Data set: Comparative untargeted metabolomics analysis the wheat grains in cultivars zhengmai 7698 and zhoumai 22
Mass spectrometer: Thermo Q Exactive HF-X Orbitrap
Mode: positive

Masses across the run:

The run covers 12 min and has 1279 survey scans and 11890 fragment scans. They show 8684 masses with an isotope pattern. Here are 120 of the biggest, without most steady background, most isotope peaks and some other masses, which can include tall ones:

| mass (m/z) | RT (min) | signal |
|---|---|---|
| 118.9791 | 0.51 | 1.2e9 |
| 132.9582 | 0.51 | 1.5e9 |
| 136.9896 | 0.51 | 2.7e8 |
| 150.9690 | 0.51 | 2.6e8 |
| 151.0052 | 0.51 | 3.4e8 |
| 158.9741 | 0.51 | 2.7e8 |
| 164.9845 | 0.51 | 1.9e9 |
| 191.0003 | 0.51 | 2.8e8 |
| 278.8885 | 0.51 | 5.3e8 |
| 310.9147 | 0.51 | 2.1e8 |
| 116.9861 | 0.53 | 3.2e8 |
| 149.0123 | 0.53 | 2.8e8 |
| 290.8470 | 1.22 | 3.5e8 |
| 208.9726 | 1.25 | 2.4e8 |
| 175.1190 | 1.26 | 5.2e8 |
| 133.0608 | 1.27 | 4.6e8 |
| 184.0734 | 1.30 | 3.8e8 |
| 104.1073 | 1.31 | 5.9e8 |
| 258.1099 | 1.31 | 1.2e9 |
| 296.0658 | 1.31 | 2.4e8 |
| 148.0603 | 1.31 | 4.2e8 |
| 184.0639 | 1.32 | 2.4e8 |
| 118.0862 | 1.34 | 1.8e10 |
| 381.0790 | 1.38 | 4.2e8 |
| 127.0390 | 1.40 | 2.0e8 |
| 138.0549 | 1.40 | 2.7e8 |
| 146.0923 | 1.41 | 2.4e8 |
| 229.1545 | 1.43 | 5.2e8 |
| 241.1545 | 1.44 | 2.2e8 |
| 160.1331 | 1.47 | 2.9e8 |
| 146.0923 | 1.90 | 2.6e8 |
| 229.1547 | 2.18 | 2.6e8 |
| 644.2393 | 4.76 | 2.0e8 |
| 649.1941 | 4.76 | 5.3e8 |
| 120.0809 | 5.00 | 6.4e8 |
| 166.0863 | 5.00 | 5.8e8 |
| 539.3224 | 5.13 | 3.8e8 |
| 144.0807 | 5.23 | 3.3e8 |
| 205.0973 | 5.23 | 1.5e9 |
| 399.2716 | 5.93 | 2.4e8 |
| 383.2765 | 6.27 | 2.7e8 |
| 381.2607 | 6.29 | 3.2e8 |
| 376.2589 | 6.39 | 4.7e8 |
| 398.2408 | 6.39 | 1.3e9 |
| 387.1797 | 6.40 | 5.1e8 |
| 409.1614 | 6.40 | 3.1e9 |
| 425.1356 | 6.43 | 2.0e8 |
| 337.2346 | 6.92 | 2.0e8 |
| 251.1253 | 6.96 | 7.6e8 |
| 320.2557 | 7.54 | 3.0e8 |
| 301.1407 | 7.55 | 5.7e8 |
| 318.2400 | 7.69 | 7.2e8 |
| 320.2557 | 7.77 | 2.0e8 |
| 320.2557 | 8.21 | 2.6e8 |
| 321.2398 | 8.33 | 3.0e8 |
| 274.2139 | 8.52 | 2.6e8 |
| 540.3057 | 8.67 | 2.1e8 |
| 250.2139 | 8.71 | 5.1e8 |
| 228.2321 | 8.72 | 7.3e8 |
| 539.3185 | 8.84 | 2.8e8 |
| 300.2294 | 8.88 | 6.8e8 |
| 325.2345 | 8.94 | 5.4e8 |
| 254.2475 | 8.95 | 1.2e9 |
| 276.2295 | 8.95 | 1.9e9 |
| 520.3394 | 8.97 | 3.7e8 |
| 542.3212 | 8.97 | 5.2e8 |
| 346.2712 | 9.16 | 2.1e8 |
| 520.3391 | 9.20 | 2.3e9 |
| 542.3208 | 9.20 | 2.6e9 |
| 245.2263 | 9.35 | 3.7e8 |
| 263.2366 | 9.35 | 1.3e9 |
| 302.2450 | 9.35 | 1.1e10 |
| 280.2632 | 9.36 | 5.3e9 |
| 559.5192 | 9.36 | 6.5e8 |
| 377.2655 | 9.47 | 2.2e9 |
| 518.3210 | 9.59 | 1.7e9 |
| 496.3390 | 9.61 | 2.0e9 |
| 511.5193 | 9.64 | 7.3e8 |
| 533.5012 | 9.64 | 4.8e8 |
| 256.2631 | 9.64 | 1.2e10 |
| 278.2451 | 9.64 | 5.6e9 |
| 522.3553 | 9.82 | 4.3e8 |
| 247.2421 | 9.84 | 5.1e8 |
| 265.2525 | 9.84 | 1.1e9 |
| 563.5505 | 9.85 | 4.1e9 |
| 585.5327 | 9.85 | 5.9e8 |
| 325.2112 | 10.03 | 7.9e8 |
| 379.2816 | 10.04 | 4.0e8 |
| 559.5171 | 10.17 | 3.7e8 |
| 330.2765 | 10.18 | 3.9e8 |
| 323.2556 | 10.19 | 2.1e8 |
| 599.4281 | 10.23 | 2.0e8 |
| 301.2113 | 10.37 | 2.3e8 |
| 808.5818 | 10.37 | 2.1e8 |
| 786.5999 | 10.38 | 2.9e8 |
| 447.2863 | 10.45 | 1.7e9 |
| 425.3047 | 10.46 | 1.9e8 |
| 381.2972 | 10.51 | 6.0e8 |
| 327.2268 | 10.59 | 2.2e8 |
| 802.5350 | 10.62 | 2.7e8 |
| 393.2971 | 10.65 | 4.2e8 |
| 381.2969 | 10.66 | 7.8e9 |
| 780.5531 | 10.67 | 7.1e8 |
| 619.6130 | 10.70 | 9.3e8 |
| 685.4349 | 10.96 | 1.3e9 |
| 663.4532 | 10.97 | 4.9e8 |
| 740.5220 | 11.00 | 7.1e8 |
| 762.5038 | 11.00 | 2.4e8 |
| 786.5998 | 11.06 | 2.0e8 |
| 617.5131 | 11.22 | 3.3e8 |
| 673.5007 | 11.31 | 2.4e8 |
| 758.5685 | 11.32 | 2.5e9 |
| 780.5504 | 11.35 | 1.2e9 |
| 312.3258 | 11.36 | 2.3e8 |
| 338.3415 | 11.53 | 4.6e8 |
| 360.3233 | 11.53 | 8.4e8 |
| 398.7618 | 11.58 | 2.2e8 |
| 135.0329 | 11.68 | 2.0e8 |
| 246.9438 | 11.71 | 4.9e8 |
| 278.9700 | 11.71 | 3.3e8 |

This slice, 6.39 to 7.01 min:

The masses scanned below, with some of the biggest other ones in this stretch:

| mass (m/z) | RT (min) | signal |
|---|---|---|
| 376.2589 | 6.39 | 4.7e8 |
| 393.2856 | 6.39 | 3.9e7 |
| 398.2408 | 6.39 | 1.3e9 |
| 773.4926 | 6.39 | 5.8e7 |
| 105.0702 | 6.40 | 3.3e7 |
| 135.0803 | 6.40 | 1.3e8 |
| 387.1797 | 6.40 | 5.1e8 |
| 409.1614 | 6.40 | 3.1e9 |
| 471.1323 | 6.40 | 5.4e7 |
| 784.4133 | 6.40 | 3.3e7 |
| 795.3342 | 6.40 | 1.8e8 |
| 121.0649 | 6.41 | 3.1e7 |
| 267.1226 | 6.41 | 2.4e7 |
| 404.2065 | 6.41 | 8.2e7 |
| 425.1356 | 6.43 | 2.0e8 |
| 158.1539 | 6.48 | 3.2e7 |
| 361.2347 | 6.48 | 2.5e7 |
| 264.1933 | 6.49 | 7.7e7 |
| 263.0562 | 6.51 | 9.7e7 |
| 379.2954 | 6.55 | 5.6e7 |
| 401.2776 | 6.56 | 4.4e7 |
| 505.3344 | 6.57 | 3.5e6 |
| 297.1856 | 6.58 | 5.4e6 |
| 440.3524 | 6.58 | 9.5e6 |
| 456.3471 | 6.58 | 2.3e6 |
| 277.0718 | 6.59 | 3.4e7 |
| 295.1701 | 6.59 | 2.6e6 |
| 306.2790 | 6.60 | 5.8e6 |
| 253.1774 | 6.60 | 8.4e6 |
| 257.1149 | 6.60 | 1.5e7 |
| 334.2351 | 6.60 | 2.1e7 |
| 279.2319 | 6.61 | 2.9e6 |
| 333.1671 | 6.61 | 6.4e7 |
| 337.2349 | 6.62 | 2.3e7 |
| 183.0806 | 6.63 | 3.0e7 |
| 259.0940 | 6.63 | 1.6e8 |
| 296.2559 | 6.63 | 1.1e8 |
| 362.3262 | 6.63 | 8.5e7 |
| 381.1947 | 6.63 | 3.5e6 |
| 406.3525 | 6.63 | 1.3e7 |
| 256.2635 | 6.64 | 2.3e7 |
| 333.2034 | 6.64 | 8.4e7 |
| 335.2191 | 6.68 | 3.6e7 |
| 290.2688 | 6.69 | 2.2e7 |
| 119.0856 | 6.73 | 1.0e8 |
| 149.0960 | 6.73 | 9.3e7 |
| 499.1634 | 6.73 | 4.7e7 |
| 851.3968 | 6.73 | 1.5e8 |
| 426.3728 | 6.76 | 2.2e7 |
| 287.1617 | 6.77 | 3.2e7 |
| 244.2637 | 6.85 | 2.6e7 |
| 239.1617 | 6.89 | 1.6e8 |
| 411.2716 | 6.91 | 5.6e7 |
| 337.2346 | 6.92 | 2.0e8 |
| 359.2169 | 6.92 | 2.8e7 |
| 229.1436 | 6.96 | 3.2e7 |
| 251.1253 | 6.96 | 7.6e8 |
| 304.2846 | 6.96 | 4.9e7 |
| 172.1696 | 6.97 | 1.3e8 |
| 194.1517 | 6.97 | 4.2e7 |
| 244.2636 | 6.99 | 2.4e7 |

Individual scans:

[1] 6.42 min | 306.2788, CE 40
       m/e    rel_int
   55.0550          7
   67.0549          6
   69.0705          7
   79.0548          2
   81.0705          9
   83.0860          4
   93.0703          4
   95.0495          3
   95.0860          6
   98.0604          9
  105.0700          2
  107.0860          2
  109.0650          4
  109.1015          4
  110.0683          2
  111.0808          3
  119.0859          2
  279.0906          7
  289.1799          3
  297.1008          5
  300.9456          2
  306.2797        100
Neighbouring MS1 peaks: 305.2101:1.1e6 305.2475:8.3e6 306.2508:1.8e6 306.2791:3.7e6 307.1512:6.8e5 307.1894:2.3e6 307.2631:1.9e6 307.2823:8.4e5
The ion is C20H36NO+. (p = 0.99).
Peak formulas, by exact mass:
55.0550 C4H7+
67.0549 C5H7+
69.0705 C5H9+
79.0548 C6H7+
81.0705 C6H9+
83.0860 C6H11+
93.0703 C7H9+
95.0495 C6H7O+
95.0860 C7H11+
98.0604 C5H8NO+
105.0700 C8H9+
107.0860 C8H11+ (C12H25NO lost)
109.0650 C7H9O+ (C13H27N lost)
109.1015 C8H13+ (C12H23NO lost)
111.0808 C7H11O+ (C13H25N lost)
119.0859 C9H11+ (C11H25NO lost)
306.2797 C20H36NO+ precursor

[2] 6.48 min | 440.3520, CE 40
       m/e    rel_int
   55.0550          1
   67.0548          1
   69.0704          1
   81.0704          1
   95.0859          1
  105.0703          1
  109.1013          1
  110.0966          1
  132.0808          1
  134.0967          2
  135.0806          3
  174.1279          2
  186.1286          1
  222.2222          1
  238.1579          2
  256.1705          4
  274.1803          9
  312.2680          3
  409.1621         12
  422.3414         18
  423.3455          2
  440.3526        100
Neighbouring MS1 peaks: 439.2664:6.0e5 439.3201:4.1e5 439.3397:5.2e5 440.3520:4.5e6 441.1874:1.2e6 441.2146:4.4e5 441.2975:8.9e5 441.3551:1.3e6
The ion is C29H46NO2+. Another ion of the same compound would help confirm this. (p = 0.95).
Peak formulas, by exact mass:
55.0550 C4H7+
67.0548 C5H7+
69.0704 C5H9+
81.0704 C6H9+
95.0859 C7H11+
105.0703 C8H9+
109.1013 C8H13+
110.0966 C7H12N+
132.0808 C9H10N+
134.0967 C9H12N+
135.0806 C9H11O+
174.1279 C12H16N+
186.1286 C13H16N+
222.2222 C15H28N+
256.1705 C17H22NO+ (C12H24O lost)
274.1803 C17H24NO2+ (C12H22 lost)
312.2680 C22H34N+ (C7H12O2 lost)
422.3414 C29H44NO+ (H2O lost)
440.3526 C29H46NO2+ precursor

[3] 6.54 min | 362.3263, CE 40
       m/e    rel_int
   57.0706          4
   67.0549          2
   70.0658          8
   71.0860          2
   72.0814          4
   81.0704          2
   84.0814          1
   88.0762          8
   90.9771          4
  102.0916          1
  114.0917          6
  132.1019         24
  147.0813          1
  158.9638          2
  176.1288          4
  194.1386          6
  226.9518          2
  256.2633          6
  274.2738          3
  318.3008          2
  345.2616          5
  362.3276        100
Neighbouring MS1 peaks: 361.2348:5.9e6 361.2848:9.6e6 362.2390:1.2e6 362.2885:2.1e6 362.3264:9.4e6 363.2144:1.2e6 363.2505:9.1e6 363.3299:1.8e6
C20H44NO4+; most likely C20H44NO4 as [M]+. No structure assigned. (p = 0.92). Class: Organooxygen compounds.
Peak formulas, by exact mass:
57.0706 C4H9+
67.0549 C5H7+
70.0658 C4H8N+
71.0860 C5H11+
72.0814 C4H10N+
81.0704 C6H9+
84.0814 C5H10N+
88.0762 C4H10NO+
102.0916 C5H12NO+
114.0917 C6H12NO+
132.1019 C6H14NO2+
176.1288 C8H18NO3+ (C12H26O lost)
194.1386 C8H20NO4+ (C12H24 lost)
256.2633 C16H34NO+ (C4H10O3 lost)
274.2738 C16H36NO2+ (C4H8O2 lost)
318.3008 C18H40NO3+ (C2H4O lost)
362.3276 C20H44NO4+ precursor
Structure candidates for C20H44NO4 [M]+, most likely first:
CCCCCCCCCCCC[N+](CCO)(CCO)CCOCCO (in silico), p=19%
none of these, p=81%

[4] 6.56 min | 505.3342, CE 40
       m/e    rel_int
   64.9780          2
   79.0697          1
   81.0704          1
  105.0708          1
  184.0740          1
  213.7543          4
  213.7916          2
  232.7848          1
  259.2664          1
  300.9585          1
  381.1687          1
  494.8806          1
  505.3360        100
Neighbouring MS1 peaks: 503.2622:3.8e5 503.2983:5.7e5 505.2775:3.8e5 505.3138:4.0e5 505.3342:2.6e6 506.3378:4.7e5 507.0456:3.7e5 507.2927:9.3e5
Ion formula probably C26H49O9+. Another ion of the same compound would help confirm this.

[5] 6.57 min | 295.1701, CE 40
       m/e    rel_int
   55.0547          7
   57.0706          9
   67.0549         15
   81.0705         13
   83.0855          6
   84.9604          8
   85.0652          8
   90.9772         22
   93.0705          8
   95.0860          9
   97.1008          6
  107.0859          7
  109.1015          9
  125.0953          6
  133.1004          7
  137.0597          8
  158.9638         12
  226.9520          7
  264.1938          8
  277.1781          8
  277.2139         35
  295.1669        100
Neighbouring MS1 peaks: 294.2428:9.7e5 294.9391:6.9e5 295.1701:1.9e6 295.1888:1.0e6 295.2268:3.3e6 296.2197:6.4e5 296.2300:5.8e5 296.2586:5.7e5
Low-mass fragments fit 109.1015 C8H13+, 107.0859 C8H11+, 97.1008 C7H13+, 95.0860 C7H11+, 93.0705 C7H9+, 85.0652 C5H9O+, 83.0855 C6H11+, 81.0705 C6H9+, 67.0549 C5H7+, 57.0706 C4H9+, 55.0547 C4H7+. Formula: undetermined. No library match. The spectrum may be mixed.

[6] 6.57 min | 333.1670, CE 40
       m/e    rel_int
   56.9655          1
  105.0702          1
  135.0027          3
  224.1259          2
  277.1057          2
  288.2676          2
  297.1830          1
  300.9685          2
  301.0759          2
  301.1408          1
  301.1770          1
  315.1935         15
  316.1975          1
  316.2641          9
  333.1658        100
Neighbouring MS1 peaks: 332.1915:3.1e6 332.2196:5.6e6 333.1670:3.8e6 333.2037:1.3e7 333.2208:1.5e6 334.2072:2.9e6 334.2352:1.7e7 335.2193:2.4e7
Low-mass fragments fit 105.0702 C8H9+. Formula: undetermined. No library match. The spectrum may be mixed.

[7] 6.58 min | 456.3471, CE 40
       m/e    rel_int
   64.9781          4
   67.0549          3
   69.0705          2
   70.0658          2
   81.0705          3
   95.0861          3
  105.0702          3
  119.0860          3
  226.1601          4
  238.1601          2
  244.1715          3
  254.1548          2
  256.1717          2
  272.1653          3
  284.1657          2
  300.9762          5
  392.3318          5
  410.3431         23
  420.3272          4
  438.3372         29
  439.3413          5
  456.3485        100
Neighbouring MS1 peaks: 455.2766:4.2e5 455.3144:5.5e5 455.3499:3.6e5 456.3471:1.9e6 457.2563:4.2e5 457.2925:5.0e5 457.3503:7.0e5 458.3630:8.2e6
C29H46NO3+ fits the precursor's mass; [M+H]+ of C29H45NO3. Structure not assigned.
Peak formulas, by exact mass:
67.0549 C5H7+
69.0705 C5H9+
70.0658 C4H8N+
81.0705 C6H9+
95.0861 C7H11+
105.0702 C8H9+
119.0860 C9H11+
226.1601 C16H20N+
238.1601 C17H20N+
254.1548 C17H20NO+
272.1653 C17H22NO2+ (C12H24O lost)
284.1657 C18H22NO2+ (C11H24O lost)
392.3318 C28H42N+ (CH2O2 + H2O lost)
410.3431 C28H44NO+ (CH2O2 lost)
420.3272 C29H42NO+ (2 H2O lost)
438.3372 C29H44NO2+ (H2O lost)
456.3485 C29H46NO3+ precursor

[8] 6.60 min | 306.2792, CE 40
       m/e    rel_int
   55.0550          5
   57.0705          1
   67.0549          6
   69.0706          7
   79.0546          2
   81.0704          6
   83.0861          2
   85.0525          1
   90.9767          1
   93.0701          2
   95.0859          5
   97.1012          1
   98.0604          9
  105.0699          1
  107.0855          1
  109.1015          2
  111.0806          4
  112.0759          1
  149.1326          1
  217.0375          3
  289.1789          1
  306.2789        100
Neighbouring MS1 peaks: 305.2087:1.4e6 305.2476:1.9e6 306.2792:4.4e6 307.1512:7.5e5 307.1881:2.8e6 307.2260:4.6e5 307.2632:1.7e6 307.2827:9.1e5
C20H36NO+; most likely C20H35NO as [M+H]+. No structure assigned. (p = 0.71).
Peak formulas, by exact mass:
55.0550 C4H7+
57.0705 C4H9+
67.0549 C5H7+
69.0706 C5H9+
79.0546 C6H7+
81.0704 C6H9+
83.0861 C6H11+
93.0701 C7H9+
95.0859 C7H11+
97.1012 C7H13+
98.0604 C5H8NO+
105.0699 C8H9+
107.0855 C8H11+ (C12H25NO lost)
109.1015 C8H13+ (C12H23NO lost)
111.0806 C7H11O+ (C13H25N lost)
112.0759 C6H10NO+ (C14H26 lost)
149.1326 C11H17+ (C9H19NO lost)
306.2789 C20H36NO+ precursor

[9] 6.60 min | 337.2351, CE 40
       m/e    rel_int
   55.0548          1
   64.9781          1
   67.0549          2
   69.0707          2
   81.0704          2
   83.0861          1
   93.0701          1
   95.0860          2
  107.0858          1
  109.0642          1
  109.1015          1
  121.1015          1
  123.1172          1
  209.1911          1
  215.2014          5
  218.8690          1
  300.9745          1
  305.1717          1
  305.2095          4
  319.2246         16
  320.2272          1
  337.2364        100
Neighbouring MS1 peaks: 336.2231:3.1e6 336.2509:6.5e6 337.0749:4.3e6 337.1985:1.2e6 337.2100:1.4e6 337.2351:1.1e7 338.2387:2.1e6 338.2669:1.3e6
C18H34NaO4+; most likely C18H34O4 as [M+Na]+. No structure assigned. (p = 0.94).
Peak formulas, by exact mass:
55.0548 C4H7+
67.0549 C5H7+
69.0707 C5H9+
81.0704 C6H9+
83.0861 C6H11+
93.0701 C7H9+
95.0860 C7H11+
107.0858 C8H11+
109.0642 C7H9O+
109.1015 C8H13+
121.1015 C9H13+
123.1172 C9H15+
209.1911 C14H25O+ (C4H9NaO3 lost)
215.2014 C13H27O2+ (C5H7NaO2 lost)
305.2095 C17H30NaO3+ (CH4O lost)
319.2246 C18H32NaO3+ (H2O lost)
337.2364 C18H34NaO4+ precursor

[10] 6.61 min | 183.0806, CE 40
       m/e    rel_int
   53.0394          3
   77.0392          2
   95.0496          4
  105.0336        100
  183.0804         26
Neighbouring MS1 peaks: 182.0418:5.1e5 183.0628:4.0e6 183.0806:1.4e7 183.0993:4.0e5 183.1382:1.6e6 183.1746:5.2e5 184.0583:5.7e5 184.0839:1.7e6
The ion is C13H11O+. (p = 1.00). Class: Benzene and substituted derivatives.
Peak formulas, by exact mass:
105.0336 C7H5O+ (C6H6 lost)
183.0804 C13H11O+ precursor

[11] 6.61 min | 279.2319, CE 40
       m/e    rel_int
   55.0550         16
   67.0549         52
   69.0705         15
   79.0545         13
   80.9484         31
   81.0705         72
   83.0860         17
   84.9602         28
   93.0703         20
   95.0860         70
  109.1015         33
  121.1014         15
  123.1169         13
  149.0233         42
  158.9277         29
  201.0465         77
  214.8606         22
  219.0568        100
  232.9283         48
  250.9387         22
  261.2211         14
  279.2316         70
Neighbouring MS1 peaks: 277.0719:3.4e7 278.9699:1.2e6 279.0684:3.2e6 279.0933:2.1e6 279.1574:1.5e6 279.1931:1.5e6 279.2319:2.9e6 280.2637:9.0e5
The ion is C18H31O2+. The spectrum may be mixed.

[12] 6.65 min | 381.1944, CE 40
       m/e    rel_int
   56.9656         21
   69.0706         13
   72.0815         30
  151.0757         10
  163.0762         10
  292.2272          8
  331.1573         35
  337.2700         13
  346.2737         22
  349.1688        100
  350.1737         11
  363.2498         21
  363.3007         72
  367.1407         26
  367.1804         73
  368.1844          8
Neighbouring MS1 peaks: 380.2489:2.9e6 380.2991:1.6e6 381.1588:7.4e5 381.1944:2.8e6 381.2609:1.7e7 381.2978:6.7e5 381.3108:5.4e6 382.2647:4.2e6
Mass differences fit CH4O to 349.1688. Low-mass fragments fit 72.0815 C4H10N+, 69.0706 C5H9+. Formula: undetermined. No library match. The spectrum may be mixed.

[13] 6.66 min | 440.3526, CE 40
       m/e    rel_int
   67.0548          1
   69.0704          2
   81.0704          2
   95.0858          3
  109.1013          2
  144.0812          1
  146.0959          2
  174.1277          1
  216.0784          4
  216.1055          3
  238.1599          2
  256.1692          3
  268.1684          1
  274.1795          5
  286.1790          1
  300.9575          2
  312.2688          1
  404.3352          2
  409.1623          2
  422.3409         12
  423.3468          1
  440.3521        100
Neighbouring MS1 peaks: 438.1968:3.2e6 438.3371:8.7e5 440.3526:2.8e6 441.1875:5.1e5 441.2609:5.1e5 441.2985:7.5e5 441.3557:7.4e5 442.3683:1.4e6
Ion formula probably C29H46NO2+. This scan alone may not settle the call. (p = 0.72).
Peak formulas, by exact mass:
67.0548 C5H7+
69.0704 C5H9+
81.0704 C6H9+
95.0858 C7H11+
109.1013 C8H13+
144.0812 C10H10N+
146.0959 C10H12N+
174.1277 C12H16N+
238.1599 C17H20N+
256.1692 C17H22NO+ (C12H24O lost)
312.2688 C22H34N+ (C7H12O2 lost)
422.3409 C29H44NO+ (H2O lost)
440.3521 C29H46NO2+ precursor

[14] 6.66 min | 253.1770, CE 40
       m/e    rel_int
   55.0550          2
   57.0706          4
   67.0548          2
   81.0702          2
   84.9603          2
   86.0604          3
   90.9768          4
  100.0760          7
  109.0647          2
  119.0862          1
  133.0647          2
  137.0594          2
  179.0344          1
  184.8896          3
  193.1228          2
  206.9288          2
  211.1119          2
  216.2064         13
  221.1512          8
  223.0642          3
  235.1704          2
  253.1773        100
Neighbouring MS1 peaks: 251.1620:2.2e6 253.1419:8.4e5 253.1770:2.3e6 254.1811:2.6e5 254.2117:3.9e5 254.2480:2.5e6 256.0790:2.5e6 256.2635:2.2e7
Mass differences fit CH4O to 221.1512. Low-mass fragments fit 57.0706 C4H9+, 55.0550 C4H7+. Formula: undetermined. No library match.

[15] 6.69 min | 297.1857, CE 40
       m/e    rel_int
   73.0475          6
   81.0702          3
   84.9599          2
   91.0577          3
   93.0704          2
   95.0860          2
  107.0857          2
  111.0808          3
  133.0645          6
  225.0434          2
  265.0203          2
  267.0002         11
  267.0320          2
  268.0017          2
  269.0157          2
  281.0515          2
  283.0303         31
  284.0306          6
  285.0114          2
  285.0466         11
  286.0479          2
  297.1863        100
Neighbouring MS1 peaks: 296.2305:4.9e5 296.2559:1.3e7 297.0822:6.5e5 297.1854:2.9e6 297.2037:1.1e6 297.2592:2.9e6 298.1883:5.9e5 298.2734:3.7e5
Low-mass fragments fit 111.0808 C7H11O+, 107.0857 C8H11+, 95.0860 C7H11+, 93.0704 C7H9+, 81.0702 C6H9+. Formula: undetermined. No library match. The spectrum may be mixed.

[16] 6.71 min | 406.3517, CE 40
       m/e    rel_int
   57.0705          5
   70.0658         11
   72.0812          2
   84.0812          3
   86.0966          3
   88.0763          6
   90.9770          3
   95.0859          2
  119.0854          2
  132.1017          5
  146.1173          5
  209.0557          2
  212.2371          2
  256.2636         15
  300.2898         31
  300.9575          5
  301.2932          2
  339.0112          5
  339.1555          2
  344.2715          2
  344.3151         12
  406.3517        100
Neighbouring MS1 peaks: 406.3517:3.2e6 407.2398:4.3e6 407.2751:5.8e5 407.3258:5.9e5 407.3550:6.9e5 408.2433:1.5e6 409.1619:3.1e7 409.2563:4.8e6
Tentatively CCCCCCCCCCCCN(CCOCCO)CCOCCOCCO or a related isomer (C22H47NO5, [M+H]+). (p = 0.67).
Peak formulas, by exact mass:
57.0705 C4H9+
70.0658 C4H8N+
72.0812 C4H10N+
84.0812 C5H10N+
86.0966 C5H12N+
88.0763 C4H10NO+
95.0859 C7H11+
119.0854 C9H11+
132.1017 C6H14NO2+
146.1173 C7H16NO2+
212.2371 C14H30N+ (C8H18O5 lost)
256.2636 C16H34NO+ (C6H14O4 lost)
300.2898 C18H38NO2+ (C4H10O3 lost)
406.3517 C22H48NO5+ precursor

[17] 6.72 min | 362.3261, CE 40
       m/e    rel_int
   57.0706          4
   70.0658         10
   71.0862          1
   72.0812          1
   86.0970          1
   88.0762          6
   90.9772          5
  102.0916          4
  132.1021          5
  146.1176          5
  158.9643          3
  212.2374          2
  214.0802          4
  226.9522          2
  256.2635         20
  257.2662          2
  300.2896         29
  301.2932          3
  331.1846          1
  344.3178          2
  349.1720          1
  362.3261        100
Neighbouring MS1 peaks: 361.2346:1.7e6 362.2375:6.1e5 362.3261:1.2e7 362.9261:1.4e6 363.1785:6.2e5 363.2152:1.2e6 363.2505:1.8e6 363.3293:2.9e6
Tentatively CCCCCCCCCCCCN(CCOCCO)CCOCCO or a related isomer (C20H43NO4, [M+H]+). (p = 0.55). Class: Organonitrogen compounds.
Peak formulas, by exact mass:
57.0706 C4H9+
70.0658 C4H8N+
71.0862 C5H11+
72.0812 C4H10N+
86.0970 C5H12N+
88.0762 C4H10NO+
102.0916 C5H12NO+
132.1021 C6H14NO2+
146.1176 C7H16NO2+
212.2374 C14H30N+ (C6H14O4 lost)
256.2635 C16H34NO+ (C4H10O3 lost)
300.2896 C18H38NO2+ (C2H6O2 lost)
344.3178 C20H42NO3+ (H2O lost)
362.3261 C20H44NO4+ precursor

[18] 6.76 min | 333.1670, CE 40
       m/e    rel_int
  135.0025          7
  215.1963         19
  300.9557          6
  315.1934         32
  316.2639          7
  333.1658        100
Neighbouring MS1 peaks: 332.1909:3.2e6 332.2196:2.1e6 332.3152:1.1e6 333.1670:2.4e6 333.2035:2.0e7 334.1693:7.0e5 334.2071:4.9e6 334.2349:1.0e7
The ion is C17H26NaO5+. Another ion of the same compound would help confirm this. The spectrum may be mixed.

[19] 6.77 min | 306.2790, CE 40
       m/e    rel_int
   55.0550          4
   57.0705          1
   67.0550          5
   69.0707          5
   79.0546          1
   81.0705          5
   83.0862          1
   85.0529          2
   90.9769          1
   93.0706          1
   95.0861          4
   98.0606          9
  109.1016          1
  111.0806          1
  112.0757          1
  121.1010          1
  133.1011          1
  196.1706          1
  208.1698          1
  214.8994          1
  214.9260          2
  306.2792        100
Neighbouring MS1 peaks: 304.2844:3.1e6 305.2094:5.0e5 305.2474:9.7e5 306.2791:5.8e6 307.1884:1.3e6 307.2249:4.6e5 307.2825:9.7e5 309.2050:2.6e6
C20H36NO+; most likely C20H35NO as [M+H]+. No structure assigned. (p = 0.72).
Peak formulas, by exact mass:
55.0550 C4H7+
57.0705 C4H9+
67.0550 C5H7+
69.0707 C5H9+
79.0546 C6H7+
81.0705 C6H9+
83.0862 C6H11+
93.0706 C7H9+
95.0861 C7H11+
98.0606 C5H8NO+
109.1016 C8H13+ (C12H23NO lost)
111.0806 C7H11O+ (C13H25N lost)
112.0757 C6H10NO+ (C14H26 lost)
121.1010 C9H13+ (C11H23NO lost)
133.1011 C10H13+ (C10H23NO lost)
196.1706 C12H22NO+ (C8H14 lost)
208.1698 C13H22NO+ (C7H14 lost)
306.2792 C20H36NO+ precursor

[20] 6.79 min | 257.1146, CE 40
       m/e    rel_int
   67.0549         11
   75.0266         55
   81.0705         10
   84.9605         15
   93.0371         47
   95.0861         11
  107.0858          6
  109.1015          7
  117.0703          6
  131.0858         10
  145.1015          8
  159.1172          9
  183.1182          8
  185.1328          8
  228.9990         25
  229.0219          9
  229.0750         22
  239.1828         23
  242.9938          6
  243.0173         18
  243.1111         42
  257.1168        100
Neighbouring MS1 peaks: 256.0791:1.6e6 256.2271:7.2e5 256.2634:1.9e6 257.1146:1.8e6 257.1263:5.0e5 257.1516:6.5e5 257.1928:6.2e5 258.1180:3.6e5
Ion formula probably C14H18NaO3+. Another ion of the same compound would help confirm this. The spectrum may be mixed.

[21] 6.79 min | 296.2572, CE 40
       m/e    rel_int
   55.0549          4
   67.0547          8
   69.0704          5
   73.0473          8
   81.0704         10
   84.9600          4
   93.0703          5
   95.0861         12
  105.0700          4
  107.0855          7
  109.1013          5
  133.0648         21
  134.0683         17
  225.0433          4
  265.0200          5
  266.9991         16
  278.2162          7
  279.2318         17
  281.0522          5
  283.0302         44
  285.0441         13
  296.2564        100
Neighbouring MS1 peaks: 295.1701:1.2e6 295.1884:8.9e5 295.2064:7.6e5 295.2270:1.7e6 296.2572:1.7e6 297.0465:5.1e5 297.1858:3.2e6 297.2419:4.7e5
Mass differences fit NH3 to 279.2318. Low-mass fragments fit 109.1013 C8H13+, 107.0855 C8H11+, 95.0861 C7H11+, 93.0703 C7H9+, 81.0704 C6H9+, 69.0704 C5H9+, 67.0547 C5H7+, 55.0549 C4H7+. Formula: undetermined. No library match.

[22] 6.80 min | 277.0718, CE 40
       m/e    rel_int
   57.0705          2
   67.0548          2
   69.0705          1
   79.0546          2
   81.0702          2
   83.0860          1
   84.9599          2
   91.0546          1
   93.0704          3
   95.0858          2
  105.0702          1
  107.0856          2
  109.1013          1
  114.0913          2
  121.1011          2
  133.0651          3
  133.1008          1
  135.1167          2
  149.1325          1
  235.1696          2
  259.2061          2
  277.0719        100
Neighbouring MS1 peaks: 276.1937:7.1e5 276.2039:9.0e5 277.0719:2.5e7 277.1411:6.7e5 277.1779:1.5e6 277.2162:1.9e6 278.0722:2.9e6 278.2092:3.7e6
Low-mass fragments fit 133.1008 C10H13+, 121.1011 C9H13+, 107.0856 C8H11+, 105.0702 C8H9+, 93.0704 C7H9+, 91.0546 C7H7+, 81.0702 C6H9+, 79.0546 C6H7+, 69.0705 C5H9+, 67.0548 C5H7+, 57.0705 C4H9+. Formula: undetermined. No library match.

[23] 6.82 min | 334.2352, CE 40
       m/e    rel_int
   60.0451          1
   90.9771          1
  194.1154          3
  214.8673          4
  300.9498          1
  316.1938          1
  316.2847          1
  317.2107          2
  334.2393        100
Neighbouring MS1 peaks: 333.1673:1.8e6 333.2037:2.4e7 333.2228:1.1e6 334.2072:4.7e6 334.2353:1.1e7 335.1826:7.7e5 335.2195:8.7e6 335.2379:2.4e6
Mass differences fit NH3 to 317.2107. Low-mass fragments fit 60.0451 C2H6NO+. Formula: undetermined. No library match.

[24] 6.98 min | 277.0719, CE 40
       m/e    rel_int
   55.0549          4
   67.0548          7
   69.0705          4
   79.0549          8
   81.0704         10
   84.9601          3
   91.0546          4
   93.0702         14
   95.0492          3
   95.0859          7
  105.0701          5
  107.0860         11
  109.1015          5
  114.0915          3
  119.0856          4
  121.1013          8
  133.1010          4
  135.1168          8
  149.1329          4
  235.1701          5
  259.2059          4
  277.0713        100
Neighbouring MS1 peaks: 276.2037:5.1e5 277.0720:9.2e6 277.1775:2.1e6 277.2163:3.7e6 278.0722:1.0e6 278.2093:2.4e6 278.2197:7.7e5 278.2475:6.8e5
Low-mass fragments fit 133.1010 C10H13+, 121.1013 C9H13+, 119.0856 C9H11+, 114.0915 C6H12NO+, 107.0860 C8H11+, 105.0701 C8H9+, 95.0492 C6H7O+, 93.0702 C7H9+, 91.0546 C7H7+, 81.0704 C6H9+, 79.0549 C6H7+, 69.0705 C5H9+, 67.0548 C5H7+, 55.0549 C4H7+. Formula: undetermined. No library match.

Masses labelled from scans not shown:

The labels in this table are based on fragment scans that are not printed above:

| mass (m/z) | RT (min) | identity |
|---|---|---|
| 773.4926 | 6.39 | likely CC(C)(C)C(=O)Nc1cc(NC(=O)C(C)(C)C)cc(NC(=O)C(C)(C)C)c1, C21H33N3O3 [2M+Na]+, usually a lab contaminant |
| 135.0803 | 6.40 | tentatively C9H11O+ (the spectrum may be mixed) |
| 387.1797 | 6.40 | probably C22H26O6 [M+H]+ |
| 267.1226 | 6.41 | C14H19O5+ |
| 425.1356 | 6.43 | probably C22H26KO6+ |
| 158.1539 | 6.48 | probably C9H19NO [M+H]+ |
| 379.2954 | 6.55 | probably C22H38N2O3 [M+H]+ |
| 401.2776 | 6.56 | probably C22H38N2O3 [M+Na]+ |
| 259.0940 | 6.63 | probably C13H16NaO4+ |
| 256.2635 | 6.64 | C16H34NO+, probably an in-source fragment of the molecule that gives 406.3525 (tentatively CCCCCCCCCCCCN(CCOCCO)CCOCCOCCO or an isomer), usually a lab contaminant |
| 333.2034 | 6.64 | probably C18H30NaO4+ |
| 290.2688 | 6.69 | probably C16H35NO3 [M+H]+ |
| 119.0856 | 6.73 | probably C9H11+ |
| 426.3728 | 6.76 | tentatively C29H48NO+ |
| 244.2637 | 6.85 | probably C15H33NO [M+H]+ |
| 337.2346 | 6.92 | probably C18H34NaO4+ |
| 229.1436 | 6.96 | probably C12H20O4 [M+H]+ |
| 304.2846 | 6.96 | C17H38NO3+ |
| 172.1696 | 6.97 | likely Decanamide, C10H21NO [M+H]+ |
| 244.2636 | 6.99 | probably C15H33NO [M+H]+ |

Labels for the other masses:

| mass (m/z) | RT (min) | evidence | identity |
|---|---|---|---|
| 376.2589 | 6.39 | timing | probably [M+H]+ of the molecule that gives 773.4926 (C21H33N3O3), usually a lab contaminant |
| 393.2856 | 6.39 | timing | probably [M+NH4]+ of the molecule that gives 773.4926 (C21H33N3O3), usually a lab contaminant |
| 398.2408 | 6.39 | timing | probably [M+Na]+ of the molecule that gives 773.4926 (C21H33N3O3), usually a lab contaminant |
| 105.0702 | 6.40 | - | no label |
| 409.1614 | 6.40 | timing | probably [M+Na]+ of the molecule that gives 387.1797 (C22H26O6) |
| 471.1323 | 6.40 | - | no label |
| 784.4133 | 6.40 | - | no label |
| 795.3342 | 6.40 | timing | probably [2M+Na]+ of the molecule that gives 387.1797 (C22H26O6) |
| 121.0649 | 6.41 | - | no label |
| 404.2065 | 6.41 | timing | probably [M+NH4]+ of the molecule that gives 387.1797 (C22H26O6) |
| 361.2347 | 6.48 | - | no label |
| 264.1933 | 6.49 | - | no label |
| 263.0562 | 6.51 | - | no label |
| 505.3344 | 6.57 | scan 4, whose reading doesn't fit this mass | no label |
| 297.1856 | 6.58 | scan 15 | no label |
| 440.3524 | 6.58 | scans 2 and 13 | probably C29H46NO2+ |
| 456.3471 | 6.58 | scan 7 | probably C29H45NO3 [M+H]+ |
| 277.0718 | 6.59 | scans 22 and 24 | no label |
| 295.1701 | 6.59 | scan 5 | no label |
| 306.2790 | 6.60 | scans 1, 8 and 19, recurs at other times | probably C20H35NO [M+H]+ (perhaps background, or a peak's tail) |
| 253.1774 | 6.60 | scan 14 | no label |
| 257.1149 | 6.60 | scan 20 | tentatively C14H18NaO3+ (the spectrum may be mixed) |
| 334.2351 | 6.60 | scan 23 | no label |
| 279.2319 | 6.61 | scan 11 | probably C18H31O2+ (the spectrum may be mixed) |
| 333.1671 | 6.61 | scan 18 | probably C17H26NaO5+ (the spectrum may be mixed) |
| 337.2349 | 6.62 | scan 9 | probably C18H34O4 [M+Na]+ |
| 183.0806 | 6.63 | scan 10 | C13H11O+ |
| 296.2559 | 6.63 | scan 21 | no label |
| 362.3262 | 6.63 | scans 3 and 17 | tentatively CCCCCCCCCCCCN(CCOCCO)CCOCCO or an isomer, C20H43NO4 [M+H]+, usually a lab contaminant |
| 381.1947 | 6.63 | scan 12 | no label |
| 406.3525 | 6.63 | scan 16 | tentatively CCCCCCCCCCCCN(CCOCCO)CCOCCOCCO or an isomer, C22H47NO5 [M+H]+, usually a lab contaminant |
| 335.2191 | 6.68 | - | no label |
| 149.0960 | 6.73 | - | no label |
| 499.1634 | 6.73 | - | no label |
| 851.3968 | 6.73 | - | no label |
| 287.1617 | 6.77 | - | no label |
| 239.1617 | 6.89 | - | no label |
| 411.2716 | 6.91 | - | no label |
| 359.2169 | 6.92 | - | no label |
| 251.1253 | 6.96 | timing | probably [M+Na]+ of the molecule that gives 229.1436 (C12H20O4) |
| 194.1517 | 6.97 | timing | probably [M+Na]+ of the molecule that gives 172.1696 (likely Decanamide) |

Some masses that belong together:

- At 6.39 min, 4 masses probably come from one molecule, likely CC(C)(C)C(=O)Nc1cc(NC(=O)C(C)(C)C)cc(NC(=O)C(C)(C)C)c1 (C21H33N3O3), usually a lab contaminant: 773.4926 [2M+Na]+, 376.2589 [M+H]+, 398.2408 [M+Na]+ and 393.2856 [M+NH4]+.
- At 6.40 min, 4 masses probably come from one molecule, C22H26O6: 387.1797 [M+H]+, 409.1614 [M+Na]+, 404.2065 [M+NH4]+ and 795.3342 [2M+Na]+.
- At 6.63 min, 2 masses probably come from one molecule, tentatively CCCCCCCCCCCCN(CCOCCO)CCOCCOCCO or an isomer (C22H47NO5), usually a lab contaminant: 406.3525 [M+H]+ and 256.2635 fragment.
- At 6.96 min, 2 masses probably come from one molecule, C12H20O4: 229.1436 [M+H]+ and 251.1253 [M+Na]+.
- At 6.97 min, 2 masses probably come from one molecule, likely Decanamide (C10H21NO): 172.1696 [M+H]+ and 194.1517 [M+Na]+.